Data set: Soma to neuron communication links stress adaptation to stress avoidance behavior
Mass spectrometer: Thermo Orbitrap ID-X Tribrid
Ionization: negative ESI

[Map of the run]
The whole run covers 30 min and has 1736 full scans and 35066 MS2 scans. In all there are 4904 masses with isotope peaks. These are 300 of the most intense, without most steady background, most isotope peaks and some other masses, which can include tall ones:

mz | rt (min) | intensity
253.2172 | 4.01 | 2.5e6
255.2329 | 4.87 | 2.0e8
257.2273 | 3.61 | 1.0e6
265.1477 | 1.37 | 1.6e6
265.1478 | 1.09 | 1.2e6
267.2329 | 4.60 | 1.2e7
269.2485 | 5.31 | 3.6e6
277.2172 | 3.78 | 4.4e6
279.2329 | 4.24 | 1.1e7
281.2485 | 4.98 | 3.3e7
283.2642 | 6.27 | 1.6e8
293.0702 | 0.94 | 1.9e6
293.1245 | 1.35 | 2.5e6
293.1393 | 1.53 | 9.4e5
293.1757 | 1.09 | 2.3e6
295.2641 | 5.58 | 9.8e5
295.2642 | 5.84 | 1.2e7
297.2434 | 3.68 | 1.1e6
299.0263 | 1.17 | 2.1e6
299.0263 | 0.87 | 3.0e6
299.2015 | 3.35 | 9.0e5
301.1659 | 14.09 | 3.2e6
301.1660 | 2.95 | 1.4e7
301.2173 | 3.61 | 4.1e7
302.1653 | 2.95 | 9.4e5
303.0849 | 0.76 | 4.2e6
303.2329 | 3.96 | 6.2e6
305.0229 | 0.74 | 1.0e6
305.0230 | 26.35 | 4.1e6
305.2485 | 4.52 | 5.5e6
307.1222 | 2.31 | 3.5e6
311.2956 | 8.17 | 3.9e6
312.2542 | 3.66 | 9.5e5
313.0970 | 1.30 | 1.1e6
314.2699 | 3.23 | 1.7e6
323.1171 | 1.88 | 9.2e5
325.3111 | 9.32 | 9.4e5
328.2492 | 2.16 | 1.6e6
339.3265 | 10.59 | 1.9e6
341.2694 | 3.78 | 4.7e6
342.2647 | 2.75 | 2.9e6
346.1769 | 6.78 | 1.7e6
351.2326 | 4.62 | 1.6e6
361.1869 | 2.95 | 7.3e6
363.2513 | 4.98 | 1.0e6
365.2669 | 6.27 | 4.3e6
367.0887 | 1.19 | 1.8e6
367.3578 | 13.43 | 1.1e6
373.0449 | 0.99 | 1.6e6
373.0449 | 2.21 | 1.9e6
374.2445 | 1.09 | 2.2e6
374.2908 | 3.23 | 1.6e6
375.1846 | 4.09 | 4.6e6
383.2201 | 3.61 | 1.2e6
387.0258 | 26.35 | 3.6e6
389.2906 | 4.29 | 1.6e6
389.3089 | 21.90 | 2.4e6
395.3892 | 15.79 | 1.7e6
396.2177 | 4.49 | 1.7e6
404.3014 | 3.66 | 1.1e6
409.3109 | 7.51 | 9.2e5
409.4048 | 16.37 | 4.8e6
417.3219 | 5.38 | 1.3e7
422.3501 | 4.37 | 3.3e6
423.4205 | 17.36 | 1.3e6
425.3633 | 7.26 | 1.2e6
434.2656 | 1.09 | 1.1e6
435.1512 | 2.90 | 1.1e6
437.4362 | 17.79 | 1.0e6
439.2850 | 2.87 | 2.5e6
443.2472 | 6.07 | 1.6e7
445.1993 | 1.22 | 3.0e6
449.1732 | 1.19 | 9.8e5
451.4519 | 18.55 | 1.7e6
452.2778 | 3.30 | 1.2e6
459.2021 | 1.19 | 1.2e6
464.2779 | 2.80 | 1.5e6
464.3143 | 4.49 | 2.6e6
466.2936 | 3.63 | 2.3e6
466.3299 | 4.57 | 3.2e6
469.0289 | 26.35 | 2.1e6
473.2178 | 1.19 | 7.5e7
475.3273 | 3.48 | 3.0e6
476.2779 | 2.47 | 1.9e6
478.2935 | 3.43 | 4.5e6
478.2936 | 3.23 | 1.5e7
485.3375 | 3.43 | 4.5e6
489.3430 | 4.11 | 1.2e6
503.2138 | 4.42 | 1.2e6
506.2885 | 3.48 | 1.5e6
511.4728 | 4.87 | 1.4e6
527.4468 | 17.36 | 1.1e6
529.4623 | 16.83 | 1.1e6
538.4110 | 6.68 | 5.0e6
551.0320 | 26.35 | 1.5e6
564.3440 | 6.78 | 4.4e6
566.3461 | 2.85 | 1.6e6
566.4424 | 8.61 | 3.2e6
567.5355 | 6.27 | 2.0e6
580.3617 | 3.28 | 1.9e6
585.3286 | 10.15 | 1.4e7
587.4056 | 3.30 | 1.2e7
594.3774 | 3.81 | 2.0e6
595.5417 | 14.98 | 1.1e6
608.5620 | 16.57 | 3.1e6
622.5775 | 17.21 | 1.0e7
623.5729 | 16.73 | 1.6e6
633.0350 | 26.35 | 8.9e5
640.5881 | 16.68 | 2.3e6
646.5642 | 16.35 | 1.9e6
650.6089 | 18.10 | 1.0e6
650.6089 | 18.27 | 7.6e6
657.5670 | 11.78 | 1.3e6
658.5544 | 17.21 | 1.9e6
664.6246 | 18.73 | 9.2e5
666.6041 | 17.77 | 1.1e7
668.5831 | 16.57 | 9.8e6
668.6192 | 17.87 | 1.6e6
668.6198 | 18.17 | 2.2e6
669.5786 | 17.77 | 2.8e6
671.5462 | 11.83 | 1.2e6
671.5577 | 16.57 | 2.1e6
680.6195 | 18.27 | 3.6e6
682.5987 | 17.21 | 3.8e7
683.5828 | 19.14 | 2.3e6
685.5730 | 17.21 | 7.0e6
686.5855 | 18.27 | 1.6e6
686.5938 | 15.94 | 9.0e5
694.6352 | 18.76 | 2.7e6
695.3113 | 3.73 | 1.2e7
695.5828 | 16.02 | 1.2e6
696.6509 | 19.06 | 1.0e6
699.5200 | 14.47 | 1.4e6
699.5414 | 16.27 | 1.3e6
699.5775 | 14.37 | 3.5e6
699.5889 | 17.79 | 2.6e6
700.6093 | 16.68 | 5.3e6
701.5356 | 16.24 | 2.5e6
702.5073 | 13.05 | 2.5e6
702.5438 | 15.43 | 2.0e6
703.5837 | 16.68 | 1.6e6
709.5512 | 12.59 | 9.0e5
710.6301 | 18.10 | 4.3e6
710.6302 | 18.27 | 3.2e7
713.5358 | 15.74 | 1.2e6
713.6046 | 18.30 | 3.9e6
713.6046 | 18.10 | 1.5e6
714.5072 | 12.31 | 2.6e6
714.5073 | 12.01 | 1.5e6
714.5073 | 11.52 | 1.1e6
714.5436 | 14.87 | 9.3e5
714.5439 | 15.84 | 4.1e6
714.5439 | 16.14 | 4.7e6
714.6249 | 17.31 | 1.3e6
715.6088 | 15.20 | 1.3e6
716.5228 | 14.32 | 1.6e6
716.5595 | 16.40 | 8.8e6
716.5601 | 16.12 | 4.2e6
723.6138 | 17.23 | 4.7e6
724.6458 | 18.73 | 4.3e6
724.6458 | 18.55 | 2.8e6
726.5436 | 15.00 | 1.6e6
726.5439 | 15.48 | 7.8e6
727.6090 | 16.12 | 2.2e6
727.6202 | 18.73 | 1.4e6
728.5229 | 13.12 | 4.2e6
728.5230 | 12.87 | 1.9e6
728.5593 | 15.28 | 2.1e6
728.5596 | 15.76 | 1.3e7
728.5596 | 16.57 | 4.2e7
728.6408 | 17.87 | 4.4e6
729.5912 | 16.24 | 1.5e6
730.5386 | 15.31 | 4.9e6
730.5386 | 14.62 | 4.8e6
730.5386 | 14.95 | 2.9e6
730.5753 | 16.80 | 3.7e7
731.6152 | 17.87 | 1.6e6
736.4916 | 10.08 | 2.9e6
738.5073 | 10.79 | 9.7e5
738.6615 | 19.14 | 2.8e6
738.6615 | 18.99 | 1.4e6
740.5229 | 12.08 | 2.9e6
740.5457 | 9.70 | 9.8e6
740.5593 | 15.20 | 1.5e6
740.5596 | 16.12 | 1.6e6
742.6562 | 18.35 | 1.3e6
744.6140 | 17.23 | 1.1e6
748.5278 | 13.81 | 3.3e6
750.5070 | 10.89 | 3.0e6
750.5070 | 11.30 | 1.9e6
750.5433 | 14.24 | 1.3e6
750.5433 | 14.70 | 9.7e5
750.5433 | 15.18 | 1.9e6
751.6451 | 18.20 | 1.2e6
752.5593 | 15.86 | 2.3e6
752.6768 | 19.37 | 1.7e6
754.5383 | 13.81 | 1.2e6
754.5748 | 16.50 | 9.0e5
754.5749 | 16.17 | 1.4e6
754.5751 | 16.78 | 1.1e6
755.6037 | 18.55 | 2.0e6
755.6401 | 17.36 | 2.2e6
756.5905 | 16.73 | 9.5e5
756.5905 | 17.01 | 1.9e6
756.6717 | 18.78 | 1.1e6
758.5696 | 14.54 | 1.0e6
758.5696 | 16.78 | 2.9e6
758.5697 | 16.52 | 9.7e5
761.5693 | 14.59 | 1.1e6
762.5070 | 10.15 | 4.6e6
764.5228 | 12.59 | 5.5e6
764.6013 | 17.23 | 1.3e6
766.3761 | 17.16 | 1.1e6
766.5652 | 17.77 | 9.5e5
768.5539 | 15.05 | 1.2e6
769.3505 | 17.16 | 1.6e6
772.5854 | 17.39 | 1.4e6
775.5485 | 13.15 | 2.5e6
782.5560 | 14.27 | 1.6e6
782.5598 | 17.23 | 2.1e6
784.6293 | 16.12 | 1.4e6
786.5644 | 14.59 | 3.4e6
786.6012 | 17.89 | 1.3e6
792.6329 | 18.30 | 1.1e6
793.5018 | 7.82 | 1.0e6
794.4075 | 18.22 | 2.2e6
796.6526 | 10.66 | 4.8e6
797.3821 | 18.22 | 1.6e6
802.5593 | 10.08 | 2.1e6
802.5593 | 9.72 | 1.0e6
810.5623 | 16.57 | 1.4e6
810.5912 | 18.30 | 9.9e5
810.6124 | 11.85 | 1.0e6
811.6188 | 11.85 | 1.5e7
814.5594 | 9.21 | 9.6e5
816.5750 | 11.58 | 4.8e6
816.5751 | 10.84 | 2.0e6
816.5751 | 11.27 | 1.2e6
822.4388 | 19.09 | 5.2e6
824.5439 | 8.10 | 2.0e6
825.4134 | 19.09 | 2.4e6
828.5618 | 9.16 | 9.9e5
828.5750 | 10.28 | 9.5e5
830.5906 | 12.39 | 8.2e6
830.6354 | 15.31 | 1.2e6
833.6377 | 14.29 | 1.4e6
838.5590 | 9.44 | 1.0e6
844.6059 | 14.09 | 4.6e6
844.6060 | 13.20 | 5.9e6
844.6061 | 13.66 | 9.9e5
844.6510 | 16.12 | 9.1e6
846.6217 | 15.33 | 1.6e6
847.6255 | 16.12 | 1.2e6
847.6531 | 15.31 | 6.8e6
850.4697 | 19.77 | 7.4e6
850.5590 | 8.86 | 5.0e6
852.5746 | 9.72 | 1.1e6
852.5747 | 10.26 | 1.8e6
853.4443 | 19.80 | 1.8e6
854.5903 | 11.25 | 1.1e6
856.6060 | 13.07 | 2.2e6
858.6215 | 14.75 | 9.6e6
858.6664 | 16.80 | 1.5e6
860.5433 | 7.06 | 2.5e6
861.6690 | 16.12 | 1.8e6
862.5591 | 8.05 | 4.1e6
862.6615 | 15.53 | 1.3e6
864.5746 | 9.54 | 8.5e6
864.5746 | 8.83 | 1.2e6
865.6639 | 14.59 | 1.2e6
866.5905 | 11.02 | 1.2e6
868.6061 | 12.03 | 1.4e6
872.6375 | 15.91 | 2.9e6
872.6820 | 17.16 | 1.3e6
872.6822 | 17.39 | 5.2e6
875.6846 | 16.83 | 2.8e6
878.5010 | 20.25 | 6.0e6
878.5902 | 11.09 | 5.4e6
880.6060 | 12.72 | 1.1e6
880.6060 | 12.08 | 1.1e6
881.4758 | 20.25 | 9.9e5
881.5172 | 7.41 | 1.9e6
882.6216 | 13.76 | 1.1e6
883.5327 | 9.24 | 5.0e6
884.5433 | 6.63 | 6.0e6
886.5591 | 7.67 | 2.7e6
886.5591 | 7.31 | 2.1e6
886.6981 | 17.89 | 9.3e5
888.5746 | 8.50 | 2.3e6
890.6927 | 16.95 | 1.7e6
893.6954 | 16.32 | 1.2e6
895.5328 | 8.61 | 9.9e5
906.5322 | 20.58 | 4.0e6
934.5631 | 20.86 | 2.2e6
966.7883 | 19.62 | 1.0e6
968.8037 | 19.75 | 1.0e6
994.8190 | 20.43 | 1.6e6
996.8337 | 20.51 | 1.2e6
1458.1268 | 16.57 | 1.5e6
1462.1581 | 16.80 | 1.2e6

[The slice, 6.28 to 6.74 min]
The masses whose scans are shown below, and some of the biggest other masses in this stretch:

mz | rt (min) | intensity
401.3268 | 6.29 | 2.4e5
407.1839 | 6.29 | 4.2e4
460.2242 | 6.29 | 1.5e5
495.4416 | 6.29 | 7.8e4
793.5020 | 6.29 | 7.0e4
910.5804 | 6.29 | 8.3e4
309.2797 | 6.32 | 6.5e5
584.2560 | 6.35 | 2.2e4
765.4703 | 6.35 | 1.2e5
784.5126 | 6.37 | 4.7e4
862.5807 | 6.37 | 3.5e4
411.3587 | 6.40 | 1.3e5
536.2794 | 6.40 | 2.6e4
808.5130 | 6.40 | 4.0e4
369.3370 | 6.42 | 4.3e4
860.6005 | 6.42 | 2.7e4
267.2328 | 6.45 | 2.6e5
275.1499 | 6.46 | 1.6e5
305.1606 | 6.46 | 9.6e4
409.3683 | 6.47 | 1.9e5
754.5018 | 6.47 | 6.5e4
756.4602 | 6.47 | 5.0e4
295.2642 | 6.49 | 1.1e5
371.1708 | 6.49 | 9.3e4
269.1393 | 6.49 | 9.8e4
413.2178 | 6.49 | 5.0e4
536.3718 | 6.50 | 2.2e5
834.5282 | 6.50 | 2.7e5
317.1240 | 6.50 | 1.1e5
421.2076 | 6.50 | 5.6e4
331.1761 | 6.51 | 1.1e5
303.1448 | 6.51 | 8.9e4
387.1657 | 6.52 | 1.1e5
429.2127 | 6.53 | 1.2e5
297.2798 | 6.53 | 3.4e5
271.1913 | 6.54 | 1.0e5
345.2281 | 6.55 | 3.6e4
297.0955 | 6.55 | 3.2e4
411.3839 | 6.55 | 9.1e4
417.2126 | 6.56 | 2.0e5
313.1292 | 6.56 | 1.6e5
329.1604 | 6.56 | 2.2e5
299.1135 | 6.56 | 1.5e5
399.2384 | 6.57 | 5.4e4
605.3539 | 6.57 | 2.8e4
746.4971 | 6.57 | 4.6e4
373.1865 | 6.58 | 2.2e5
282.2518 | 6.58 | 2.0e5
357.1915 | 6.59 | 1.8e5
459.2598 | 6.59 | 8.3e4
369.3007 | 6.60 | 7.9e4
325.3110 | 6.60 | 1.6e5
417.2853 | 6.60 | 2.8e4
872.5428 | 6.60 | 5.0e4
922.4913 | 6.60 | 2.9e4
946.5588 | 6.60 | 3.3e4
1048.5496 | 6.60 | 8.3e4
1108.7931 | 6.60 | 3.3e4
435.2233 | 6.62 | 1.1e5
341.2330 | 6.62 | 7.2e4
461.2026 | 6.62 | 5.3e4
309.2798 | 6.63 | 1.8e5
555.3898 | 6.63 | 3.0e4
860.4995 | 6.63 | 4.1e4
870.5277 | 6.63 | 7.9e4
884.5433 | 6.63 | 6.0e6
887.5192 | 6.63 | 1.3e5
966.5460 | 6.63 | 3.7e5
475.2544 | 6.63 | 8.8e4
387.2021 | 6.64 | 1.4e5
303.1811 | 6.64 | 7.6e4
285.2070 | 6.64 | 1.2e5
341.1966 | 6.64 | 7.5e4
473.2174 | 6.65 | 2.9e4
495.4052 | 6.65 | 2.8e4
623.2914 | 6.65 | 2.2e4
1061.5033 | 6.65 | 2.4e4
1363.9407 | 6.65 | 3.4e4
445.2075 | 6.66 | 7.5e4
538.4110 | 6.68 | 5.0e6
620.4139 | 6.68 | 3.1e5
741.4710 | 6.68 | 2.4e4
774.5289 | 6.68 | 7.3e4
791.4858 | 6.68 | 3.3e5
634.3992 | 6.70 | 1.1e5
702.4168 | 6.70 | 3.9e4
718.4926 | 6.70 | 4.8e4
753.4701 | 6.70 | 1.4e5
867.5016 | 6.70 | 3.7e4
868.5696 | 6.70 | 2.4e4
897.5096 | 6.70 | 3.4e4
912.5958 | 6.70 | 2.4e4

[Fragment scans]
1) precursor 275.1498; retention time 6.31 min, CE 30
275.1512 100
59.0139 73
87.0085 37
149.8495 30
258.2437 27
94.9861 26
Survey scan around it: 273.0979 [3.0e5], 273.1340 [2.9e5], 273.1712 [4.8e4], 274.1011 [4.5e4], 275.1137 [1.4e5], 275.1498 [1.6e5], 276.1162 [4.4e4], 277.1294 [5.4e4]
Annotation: The ion is C13H23O6-. Confidence 0.94.

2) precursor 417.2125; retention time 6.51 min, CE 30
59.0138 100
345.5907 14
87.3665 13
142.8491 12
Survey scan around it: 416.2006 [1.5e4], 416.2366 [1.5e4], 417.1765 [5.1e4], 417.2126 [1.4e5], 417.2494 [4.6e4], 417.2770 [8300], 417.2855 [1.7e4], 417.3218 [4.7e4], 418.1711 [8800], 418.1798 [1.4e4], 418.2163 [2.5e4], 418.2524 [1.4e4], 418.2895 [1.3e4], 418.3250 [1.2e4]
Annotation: The ion is C20H33O9-. A better scan would help confirm this. Confidence 0.95. The spectrum may be mixed.

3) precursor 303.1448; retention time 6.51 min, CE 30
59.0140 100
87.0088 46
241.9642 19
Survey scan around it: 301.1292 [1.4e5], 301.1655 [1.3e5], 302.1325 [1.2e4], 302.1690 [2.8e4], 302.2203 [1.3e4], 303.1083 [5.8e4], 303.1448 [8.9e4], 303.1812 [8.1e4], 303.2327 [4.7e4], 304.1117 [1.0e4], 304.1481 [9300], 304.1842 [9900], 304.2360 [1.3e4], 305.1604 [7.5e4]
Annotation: Ion formula probably C14H23O7-. Confidence 0.85. The spectrum may be mixed.

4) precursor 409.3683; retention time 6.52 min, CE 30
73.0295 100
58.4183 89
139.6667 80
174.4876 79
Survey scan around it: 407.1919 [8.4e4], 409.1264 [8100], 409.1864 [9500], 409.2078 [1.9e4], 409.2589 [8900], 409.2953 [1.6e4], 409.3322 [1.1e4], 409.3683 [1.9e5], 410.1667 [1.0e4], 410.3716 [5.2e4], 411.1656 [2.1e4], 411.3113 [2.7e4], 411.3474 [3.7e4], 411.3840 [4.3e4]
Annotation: Ion formula probably C26H49O3-. A better scan would help confirm this. Some main peaks are unassigned, so the spectrum may be mixed.

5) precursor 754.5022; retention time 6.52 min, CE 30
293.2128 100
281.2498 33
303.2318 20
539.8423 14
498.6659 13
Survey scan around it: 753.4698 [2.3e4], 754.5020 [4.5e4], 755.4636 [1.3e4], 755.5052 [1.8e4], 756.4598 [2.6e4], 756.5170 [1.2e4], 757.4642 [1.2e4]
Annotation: Probably PE 36:4;O, C41H74NO9P, as [M-H]-. Confidence 0.72.

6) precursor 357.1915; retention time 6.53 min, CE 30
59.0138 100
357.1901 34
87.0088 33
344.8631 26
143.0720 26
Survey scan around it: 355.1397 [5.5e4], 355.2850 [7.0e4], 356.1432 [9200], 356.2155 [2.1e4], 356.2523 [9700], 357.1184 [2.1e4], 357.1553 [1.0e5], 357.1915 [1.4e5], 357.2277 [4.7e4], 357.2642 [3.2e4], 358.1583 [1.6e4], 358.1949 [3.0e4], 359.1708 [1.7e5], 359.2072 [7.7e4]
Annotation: The ion is C18H29O7-. Confidence 0.91.

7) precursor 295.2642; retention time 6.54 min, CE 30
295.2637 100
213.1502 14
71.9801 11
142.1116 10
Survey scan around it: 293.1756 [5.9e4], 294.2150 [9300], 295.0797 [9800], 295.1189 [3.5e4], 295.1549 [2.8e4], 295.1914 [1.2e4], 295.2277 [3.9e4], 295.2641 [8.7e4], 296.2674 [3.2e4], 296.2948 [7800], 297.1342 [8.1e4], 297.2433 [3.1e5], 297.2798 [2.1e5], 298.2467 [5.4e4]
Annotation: Ion formula probably C19H35O2-. Another ion of the same compound would help confirm this. The spectrum may be mixed.

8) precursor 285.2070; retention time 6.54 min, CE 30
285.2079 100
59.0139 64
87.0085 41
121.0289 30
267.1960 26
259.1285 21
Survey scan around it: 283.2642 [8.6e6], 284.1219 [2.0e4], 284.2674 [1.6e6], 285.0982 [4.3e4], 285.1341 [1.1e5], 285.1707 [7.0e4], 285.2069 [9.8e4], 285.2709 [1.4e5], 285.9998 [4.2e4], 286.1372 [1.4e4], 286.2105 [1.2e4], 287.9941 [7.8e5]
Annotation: The ion is C16H29O4-. Confidence 1.00.

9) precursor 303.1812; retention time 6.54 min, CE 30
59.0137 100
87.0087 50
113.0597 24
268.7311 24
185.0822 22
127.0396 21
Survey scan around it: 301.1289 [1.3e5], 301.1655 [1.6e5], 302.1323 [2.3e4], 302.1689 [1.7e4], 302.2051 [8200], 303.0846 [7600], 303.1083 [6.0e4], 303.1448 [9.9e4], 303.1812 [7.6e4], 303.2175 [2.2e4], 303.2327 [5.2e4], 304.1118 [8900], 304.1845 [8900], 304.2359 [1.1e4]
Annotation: The ion is C15H27O6-. Confidence 0.98.

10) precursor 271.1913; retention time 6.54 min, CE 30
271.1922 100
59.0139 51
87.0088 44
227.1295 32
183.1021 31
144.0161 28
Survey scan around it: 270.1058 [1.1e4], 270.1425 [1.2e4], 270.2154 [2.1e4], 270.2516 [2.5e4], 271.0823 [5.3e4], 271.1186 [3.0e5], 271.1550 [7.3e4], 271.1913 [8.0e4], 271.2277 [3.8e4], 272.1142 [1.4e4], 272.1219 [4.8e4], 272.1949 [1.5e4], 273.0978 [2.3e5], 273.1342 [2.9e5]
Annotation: The ion is C15H27O4-. Confidence 0.99.

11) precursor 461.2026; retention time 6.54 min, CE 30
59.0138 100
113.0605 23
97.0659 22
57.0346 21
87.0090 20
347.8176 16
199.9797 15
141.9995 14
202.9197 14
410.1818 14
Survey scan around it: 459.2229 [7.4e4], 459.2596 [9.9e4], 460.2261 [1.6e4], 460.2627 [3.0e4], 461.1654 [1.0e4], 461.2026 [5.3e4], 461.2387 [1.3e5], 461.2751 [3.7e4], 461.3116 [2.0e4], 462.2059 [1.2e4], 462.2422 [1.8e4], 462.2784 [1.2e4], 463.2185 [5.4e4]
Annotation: The ion is C21H33O11-. Confidence 0.99.

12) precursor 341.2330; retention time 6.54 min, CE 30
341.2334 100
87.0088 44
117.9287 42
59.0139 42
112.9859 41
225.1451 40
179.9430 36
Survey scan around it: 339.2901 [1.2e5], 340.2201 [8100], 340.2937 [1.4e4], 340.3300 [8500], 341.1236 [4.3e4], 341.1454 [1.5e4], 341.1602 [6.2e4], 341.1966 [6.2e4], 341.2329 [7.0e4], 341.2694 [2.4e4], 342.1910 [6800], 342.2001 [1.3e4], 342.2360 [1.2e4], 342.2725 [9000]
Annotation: Ion formula probably C19H33O5-. The spectrum may be mixed.

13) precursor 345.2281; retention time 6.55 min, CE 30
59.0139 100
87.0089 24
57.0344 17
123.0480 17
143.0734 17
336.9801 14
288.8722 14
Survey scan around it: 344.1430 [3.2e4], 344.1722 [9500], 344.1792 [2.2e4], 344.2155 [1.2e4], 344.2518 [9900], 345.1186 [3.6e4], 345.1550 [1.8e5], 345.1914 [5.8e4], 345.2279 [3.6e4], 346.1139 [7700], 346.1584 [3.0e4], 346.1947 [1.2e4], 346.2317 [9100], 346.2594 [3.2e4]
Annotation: The ion is C18H33O6-. Confidence 0.97.

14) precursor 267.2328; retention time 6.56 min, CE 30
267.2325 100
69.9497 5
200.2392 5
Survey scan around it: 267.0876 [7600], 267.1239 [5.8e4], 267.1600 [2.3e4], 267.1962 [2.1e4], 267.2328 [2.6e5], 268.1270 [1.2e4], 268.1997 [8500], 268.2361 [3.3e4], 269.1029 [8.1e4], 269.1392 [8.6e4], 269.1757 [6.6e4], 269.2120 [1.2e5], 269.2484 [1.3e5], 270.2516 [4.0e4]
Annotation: The ion is C17H31O2-. A better scan would help confirm this.

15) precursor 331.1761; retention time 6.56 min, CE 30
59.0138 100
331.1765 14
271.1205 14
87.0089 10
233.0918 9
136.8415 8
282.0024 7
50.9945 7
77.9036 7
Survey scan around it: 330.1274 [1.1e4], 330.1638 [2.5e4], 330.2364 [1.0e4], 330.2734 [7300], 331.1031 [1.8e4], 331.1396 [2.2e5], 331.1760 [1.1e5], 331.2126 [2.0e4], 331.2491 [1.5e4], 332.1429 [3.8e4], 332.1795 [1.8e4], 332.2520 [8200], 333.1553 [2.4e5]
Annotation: Ion formula probably C16H27O7-. A better scan would help confirm this. Confidence 0.83. The spectrum may be mixed.

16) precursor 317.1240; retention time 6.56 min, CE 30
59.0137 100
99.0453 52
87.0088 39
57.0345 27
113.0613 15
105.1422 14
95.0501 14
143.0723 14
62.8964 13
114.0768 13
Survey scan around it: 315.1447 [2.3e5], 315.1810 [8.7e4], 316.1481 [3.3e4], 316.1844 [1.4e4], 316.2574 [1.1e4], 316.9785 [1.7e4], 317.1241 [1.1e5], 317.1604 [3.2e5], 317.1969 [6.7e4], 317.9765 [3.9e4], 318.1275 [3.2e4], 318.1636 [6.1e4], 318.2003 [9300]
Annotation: Ion formula probably C14H21O8-. Confidence 0.57. The spectrum may be mixed.

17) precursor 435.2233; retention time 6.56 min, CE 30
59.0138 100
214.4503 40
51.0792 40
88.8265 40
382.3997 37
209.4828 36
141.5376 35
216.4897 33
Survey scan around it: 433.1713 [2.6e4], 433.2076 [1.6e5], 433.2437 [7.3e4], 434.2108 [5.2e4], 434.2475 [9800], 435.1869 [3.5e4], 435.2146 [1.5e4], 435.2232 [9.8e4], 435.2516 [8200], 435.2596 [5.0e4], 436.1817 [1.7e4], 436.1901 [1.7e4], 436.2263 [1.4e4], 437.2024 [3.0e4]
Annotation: Ion formula probably C20H35O10-. A better scan would help confirm this. Some main peaks are unassigned, so the spectrum may be mixed. The spectrum may be mixed.

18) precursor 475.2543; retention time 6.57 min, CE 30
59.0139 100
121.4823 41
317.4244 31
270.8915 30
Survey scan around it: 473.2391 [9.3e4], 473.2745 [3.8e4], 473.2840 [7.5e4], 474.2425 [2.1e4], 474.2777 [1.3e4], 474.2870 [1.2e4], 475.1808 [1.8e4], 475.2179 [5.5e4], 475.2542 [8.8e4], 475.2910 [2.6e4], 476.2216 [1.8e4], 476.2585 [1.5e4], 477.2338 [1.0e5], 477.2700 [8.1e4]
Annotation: The ion is C23H39O10-. A better scan would help confirm this. The spectrum may be mixed.

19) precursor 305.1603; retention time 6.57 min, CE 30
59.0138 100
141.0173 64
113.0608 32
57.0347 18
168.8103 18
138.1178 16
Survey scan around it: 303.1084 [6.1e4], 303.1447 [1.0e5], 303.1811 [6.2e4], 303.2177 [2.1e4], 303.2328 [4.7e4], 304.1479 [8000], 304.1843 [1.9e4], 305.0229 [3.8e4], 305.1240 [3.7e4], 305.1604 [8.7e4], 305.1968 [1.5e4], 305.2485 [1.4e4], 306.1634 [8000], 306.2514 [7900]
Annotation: Ion formula probably C14H25O7-. A better scan would help confirm this. Confidence 0.86. The spectrum may be mixed.

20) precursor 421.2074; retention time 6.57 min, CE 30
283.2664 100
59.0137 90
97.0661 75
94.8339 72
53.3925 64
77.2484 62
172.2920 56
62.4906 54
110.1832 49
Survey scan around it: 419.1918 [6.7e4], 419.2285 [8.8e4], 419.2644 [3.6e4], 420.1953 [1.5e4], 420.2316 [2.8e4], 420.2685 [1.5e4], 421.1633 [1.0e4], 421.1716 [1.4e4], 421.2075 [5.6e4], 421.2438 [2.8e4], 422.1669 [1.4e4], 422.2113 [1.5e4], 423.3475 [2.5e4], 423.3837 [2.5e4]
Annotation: Ion formula probably C19H33O10-. Another ion of the same compound would help confirm this. Some main peaks are unassigned, so the spectrum may be mixed.

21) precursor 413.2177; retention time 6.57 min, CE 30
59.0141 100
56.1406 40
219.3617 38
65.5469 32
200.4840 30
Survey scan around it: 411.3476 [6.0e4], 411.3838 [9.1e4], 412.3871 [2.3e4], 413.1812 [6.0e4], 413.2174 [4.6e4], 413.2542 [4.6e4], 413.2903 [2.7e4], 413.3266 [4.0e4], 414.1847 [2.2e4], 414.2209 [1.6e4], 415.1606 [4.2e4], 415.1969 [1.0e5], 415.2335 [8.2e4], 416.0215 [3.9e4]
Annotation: Ion formula probably C21H33O8-. A better scan would help confirm this. Some main peaks are unassigned, so the spectrum may be mixed. The spectrum may be mixed.

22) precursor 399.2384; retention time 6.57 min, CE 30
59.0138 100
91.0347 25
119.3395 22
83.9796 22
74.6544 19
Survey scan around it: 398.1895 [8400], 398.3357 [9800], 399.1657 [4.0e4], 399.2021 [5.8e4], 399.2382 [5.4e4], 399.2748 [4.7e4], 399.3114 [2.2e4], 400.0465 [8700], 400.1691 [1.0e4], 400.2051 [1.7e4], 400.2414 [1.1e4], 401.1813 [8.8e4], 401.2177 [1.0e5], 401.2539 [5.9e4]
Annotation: The ion is C21H35O7-. Confidence 0.92. The spectrum may be mixed.

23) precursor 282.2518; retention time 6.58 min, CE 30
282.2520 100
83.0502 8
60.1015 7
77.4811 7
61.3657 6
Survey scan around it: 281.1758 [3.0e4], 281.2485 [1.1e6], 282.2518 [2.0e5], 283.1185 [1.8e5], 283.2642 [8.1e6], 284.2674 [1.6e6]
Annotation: The ion is C18H33O2-. What was isolated is the M+1 isotope of that ion.

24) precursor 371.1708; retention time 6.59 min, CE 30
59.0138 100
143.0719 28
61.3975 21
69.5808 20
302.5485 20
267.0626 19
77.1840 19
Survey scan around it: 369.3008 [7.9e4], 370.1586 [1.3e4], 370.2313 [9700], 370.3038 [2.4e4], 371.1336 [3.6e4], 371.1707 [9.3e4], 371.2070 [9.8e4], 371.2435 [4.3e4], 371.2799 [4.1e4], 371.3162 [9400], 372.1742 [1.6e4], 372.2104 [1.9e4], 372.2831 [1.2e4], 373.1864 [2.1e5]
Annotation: The ion is C18H27O8-. Confidence 0.90. The spectrum may be mixed.

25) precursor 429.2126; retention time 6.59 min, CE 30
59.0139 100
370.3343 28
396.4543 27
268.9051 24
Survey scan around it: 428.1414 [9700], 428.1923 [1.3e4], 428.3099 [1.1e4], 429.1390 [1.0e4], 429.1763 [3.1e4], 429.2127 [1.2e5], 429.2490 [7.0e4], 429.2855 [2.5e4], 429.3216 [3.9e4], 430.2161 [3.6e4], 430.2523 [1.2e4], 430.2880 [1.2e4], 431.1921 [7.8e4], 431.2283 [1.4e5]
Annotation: Ion formula probably C21H33O9-. Confidence 0.72. The spectrum may be mixed.

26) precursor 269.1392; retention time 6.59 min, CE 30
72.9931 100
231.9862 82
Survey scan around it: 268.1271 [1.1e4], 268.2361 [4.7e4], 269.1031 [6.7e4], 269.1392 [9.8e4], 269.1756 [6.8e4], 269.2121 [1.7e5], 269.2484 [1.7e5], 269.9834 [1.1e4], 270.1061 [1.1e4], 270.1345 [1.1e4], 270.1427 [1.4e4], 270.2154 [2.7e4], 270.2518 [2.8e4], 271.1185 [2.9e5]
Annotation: Ion formula probably C14H21O5-. A better scan would help confirm this. Confidence 0.87. The spectrum may be mixed.

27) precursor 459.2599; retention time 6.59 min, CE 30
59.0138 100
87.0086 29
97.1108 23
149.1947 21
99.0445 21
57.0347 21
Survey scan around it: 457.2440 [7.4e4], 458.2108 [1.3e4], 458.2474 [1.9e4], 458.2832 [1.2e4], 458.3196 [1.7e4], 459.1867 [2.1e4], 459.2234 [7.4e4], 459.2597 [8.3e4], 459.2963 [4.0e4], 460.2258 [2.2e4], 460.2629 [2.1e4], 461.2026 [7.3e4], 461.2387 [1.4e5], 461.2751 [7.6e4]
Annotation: Ion formula probably C23H39O9-. A better scan would help confirm this. Confidence 0.71. The spectrum may be mixed.

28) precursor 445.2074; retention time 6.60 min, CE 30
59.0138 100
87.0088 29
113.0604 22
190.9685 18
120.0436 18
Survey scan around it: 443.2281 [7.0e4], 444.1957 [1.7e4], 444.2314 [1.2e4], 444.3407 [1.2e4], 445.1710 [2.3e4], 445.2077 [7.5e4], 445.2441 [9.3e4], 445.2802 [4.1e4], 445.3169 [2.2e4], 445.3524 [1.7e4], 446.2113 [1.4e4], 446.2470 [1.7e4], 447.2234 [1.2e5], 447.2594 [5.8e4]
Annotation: Ion formula probably C21H33O10-. Confidence 0.52. The spectrum may be mixed.

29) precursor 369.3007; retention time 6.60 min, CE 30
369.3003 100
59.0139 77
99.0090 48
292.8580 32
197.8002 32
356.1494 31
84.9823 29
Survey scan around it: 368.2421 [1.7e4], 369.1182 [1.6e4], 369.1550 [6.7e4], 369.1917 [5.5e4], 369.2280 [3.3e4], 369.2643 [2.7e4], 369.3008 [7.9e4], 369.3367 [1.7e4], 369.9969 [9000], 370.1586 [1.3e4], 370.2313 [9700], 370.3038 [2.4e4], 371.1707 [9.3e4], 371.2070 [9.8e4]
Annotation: Ion formula probably C22H41O4-. Confidence 0.82. The spectrum may be mixed.
Possible structures for C22H42O4 [M-H]- (probability):
  10% 4-octadecoxy-4-oxobutanoic acid, CCCCCCCCCCCCCCCCCCOC(=O)CCC(=O)O
  90% something else

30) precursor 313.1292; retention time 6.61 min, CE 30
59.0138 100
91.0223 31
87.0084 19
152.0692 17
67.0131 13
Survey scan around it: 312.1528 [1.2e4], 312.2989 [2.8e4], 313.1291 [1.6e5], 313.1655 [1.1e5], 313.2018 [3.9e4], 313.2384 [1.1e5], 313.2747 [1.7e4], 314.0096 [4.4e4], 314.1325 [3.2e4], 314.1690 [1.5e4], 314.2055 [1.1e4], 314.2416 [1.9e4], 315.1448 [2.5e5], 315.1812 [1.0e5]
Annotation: Ion formula probably C15H21O7-. A better scan would help confirm this. Confidence 0.83. The spectrum may be mixed.

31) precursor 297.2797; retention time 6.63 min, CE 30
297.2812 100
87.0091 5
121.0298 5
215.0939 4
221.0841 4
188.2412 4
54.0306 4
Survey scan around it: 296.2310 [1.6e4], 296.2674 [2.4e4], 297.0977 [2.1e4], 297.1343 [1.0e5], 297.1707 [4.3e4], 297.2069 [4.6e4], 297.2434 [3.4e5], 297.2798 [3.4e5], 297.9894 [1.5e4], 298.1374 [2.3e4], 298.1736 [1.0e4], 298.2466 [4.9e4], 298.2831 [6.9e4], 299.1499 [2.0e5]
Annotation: Ion formula probably C19H37O2-. The spectrum may be mixed.

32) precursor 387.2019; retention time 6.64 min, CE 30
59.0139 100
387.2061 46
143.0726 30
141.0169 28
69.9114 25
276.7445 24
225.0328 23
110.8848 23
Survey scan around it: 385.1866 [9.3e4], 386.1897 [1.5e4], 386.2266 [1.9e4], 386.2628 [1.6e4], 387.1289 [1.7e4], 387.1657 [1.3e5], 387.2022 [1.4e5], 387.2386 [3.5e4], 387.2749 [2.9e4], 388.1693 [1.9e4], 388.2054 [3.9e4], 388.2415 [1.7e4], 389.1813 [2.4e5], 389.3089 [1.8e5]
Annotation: The ion is C19H31O8-. A better scan would help confirm this. The spectrum may be mixed.

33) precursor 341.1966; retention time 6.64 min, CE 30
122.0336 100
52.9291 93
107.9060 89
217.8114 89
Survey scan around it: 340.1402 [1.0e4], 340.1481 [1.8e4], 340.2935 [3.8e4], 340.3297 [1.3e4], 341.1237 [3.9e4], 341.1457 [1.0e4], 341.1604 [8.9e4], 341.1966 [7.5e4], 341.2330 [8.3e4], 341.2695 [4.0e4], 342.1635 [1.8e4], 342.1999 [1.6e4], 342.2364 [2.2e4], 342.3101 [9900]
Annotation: The ion is C18H29O6-. A better scan would help confirm this. Some main peaks are unassigned, so the spectrum may be mixed. The spectrum may be mixed.

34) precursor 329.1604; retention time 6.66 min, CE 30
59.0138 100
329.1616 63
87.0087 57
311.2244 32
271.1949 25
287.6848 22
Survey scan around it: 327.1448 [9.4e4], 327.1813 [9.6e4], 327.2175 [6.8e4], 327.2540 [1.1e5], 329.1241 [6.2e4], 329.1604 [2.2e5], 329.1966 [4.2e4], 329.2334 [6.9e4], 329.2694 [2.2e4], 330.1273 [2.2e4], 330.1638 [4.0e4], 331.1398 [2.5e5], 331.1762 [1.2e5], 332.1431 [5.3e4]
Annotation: Ion formula probably C16H25O7-. Confidence 0.90.

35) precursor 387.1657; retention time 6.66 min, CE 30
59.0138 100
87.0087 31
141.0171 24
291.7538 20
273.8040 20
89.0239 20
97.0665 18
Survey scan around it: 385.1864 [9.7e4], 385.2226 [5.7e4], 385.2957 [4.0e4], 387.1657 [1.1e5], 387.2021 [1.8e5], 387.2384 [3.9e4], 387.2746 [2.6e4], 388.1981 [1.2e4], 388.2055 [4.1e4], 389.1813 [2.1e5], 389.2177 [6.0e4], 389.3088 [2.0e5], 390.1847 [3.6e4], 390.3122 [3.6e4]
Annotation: Ion formula probably C18H27O9-. Confidence 0.57. The spectrum may be mixed.

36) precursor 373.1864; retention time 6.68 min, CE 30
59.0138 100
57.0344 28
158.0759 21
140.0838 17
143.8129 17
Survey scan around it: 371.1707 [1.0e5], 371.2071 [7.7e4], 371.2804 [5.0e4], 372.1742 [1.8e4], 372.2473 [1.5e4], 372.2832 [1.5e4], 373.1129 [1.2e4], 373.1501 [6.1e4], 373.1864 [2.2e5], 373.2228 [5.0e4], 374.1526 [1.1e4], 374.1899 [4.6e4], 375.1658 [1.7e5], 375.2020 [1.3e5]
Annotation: Ion formula probably C18H29O8-. Confidence 0.88.

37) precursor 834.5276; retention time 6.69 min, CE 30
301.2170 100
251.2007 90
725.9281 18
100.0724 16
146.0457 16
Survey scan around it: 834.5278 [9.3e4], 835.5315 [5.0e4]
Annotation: Ion formula probably C46H77NO10P-. Confidence 0.81.

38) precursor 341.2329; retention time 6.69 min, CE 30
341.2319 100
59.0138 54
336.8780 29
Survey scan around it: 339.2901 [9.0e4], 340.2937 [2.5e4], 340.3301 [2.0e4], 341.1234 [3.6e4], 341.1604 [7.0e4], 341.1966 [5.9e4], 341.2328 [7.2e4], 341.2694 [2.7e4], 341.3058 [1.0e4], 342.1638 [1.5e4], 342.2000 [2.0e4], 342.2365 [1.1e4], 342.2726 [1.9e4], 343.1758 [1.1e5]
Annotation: The ion is C19H33O5-. A better scan would help confirm this. Confidence 0.90. The spectrum may be mixed.

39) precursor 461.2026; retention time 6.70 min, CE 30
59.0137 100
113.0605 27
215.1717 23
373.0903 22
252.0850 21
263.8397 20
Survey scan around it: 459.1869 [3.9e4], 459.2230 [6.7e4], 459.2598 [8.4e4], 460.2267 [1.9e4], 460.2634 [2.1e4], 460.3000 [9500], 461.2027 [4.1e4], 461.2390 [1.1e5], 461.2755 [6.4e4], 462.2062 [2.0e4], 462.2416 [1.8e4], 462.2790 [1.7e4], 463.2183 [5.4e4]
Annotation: The ion is C21H33O11-. A better scan would help confirm this. Confidence 0.95. The spectrum may be mixed.

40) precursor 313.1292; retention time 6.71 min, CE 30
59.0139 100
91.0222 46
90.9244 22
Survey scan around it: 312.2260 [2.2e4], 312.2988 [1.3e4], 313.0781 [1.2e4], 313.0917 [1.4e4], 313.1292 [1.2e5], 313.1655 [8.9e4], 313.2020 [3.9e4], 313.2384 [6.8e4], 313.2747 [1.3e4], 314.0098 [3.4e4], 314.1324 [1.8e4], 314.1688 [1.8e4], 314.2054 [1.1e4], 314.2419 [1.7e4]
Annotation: Ion formula probably C15H21O7-. A better scan would help confirm this. Confidence 0.71. The spectrum may be mixed.

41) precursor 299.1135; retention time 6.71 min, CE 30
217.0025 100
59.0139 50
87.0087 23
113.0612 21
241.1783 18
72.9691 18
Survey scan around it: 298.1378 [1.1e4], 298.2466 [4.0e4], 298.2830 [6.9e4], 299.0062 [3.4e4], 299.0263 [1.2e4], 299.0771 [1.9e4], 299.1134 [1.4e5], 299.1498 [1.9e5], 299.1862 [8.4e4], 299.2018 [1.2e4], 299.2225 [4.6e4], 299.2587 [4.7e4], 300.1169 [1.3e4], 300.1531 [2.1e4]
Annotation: Ion formula probably C14H19O7-. A better scan would help confirm this. The spectrum may be mixed.

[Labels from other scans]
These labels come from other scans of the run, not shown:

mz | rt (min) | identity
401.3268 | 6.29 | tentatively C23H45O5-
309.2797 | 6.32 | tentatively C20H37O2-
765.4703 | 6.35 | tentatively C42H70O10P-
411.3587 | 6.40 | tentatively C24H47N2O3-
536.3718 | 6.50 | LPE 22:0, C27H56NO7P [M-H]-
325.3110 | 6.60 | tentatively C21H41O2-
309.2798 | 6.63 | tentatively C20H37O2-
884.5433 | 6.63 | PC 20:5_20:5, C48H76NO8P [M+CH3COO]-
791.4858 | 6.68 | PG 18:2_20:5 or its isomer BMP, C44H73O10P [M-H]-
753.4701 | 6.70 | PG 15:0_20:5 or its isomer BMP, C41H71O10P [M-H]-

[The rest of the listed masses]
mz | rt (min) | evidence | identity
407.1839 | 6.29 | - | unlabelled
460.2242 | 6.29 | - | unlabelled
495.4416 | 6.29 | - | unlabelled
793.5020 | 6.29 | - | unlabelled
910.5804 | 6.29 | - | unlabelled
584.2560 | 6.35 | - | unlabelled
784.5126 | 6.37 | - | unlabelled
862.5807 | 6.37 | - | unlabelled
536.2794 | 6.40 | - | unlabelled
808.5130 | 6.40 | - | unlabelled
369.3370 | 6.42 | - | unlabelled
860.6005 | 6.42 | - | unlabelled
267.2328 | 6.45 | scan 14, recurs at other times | probably C17H31O2- (perhaps background, or a peak's tail)
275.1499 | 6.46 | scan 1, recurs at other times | C13H23O6- (perhaps background, or a peak's tail)
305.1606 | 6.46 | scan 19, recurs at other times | tentatively C14H25O7- (the spectrum may be mixed) (perhaps background, or a peak's tail)
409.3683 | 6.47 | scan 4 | tentatively C26H49O3- (the spectrum may be mixed)
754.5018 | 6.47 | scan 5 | likely PE 36:4;O, C41H74NO9P [M-H]-
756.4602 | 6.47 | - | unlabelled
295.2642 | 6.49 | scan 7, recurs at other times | tentatively C19H35O2- (the spectrum may be mixed) (perhaps background, or a peak's tail)
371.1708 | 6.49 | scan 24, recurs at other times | C18H27O8- (the spectrum may be mixed) (perhaps background, or a peak's tail)
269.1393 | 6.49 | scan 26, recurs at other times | tentatively C14H21O5- (the spectrum may be mixed) (perhaps background, or a peak's tail)
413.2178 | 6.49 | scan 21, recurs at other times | tentatively C21H33O8- (the spectrum may be mixed) (perhaps background, or a peak's tail)
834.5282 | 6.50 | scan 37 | tentatively C46H77NO10P-
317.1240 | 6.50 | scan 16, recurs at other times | tentatively C14H21O8- (the spectrum may be mixed) (perhaps background, or a peak's tail)
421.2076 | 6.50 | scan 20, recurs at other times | tentatively C19H33O10- (the spectrum may be mixed) (perhaps background, or a peak's tail)
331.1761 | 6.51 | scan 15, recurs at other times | tentatively C16H27O7- (the spectrum may be mixed) (perhaps background, or a peak's tail)
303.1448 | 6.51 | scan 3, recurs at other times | tentatively C14H23O7- (the spectrum may be mixed) (perhaps background, or a peak's tail)
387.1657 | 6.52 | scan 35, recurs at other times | tentatively C18H27O9- (the spectrum may be mixed) (perhaps background, or a peak's tail)
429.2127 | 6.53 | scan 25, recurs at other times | tentatively C21H33O9- (the spectrum may be mixed) (perhaps background, or a peak's tail)
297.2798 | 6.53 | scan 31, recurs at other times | tentatively C19H37O2- (the spectrum may be mixed) (perhaps background, or a peak's tail)
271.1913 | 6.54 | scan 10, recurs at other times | C15H27O4- (perhaps background, or a peak's tail)
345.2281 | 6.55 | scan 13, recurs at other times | C18H33O6- (perhaps background, or a peak's tail)
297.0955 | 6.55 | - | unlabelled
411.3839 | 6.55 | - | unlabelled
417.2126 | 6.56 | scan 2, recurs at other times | probably C20H33O9- (the spectrum may be mixed) (perhaps background, or a peak's tail)
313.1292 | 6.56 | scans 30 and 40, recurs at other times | tentatively C15H21O7- (the spectrum may be mixed) (perhaps background, or a peak's tail)
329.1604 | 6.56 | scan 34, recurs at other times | tentatively C16H25O7- (perhaps background, or a peak's tail)
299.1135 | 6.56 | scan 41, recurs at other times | tentatively C14H19O7- (the spectrum may be mixed) (perhaps background, or a peak's tail)
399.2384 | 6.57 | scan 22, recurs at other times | C21H35O7- (the spectrum may be mixed) (perhaps background, or a peak's tail)
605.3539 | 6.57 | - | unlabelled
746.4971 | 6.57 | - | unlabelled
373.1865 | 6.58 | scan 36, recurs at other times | tentatively C18H29O8- (perhaps background, or a peak's tail)
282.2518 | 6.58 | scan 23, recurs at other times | perhaps an isotope peak of C18H33O2- (perhaps background, or a peak's tail)
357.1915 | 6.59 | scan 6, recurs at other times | C18H29O7- (perhaps background, or a peak's tail)
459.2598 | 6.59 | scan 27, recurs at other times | tentatively C23H39O9- (the spectrum may be mixed) (perhaps background, or a peak's tail)
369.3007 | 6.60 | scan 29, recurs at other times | tentatively C22H41O4- (the spectrum may be mixed) (perhaps background, or a peak's tail)
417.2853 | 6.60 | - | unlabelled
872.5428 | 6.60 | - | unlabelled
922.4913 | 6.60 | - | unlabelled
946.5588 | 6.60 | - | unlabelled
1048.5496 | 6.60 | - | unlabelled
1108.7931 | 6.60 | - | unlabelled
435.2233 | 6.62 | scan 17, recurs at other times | tentatively C20H35O10- (the spectrum may be mixed) (perhaps background, or a peak's tail)
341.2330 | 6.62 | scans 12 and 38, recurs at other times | tentatively C19H33O5- (the spectrum may be mixed) (perhaps background, or a peak's tail)
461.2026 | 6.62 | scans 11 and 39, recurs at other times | C21H33O11- (perhaps background, or a peak's tail)
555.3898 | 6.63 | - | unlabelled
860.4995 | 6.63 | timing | probably [M+Cl]- of the molecule that gives 884.5433 (PC 20:5_20:5)
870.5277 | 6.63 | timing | probably [M+HCOO]- of the molecule that gives 884.5433 (PC 20:5_20:5)
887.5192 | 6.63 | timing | probably [M+NO3]- of the molecule that gives 884.5433 (PC 20:5_20:5)
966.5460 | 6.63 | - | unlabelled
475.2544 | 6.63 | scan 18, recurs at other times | probably C23H39O10- (the spectrum may be mixed) (perhaps background, or a peak's tail)
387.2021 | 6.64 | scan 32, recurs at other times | probably C19H31O8- (the spectrum may be mixed) (perhaps background, or a peak's tail)
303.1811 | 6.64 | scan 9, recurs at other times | C15H27O6- (perhaps background, or a peak's tail)
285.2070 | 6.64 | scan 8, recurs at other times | C16H29O4- (perhaps background, or a peak's tail)
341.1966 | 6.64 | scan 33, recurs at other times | probably C18H29O6- (the spectrum may be mixed) (perhaps background, or a peak's tail)
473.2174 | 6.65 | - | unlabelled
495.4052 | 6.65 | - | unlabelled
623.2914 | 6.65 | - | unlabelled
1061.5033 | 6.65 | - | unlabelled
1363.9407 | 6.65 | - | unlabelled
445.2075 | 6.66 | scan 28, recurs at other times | tentatively C21H33O10- (the spectrum may be mixed) (perhaps background, or a peak's tail)
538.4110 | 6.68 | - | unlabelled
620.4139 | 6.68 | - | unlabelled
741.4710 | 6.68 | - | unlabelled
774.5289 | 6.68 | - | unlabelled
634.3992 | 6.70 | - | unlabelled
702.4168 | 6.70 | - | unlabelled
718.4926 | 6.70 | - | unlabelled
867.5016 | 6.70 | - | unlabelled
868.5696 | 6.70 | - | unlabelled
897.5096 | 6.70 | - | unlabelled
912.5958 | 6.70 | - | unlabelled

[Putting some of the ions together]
- At 6.63 min, 4 masses probably come from one molecule, PC 20:5_20:5 (C48H76NO8P): 884.5433 [M+CH3COO]-, 870.5277 [M+HCOO]-, 860.4995 [M+Cl]- and 887.5192 [M+NO3]-.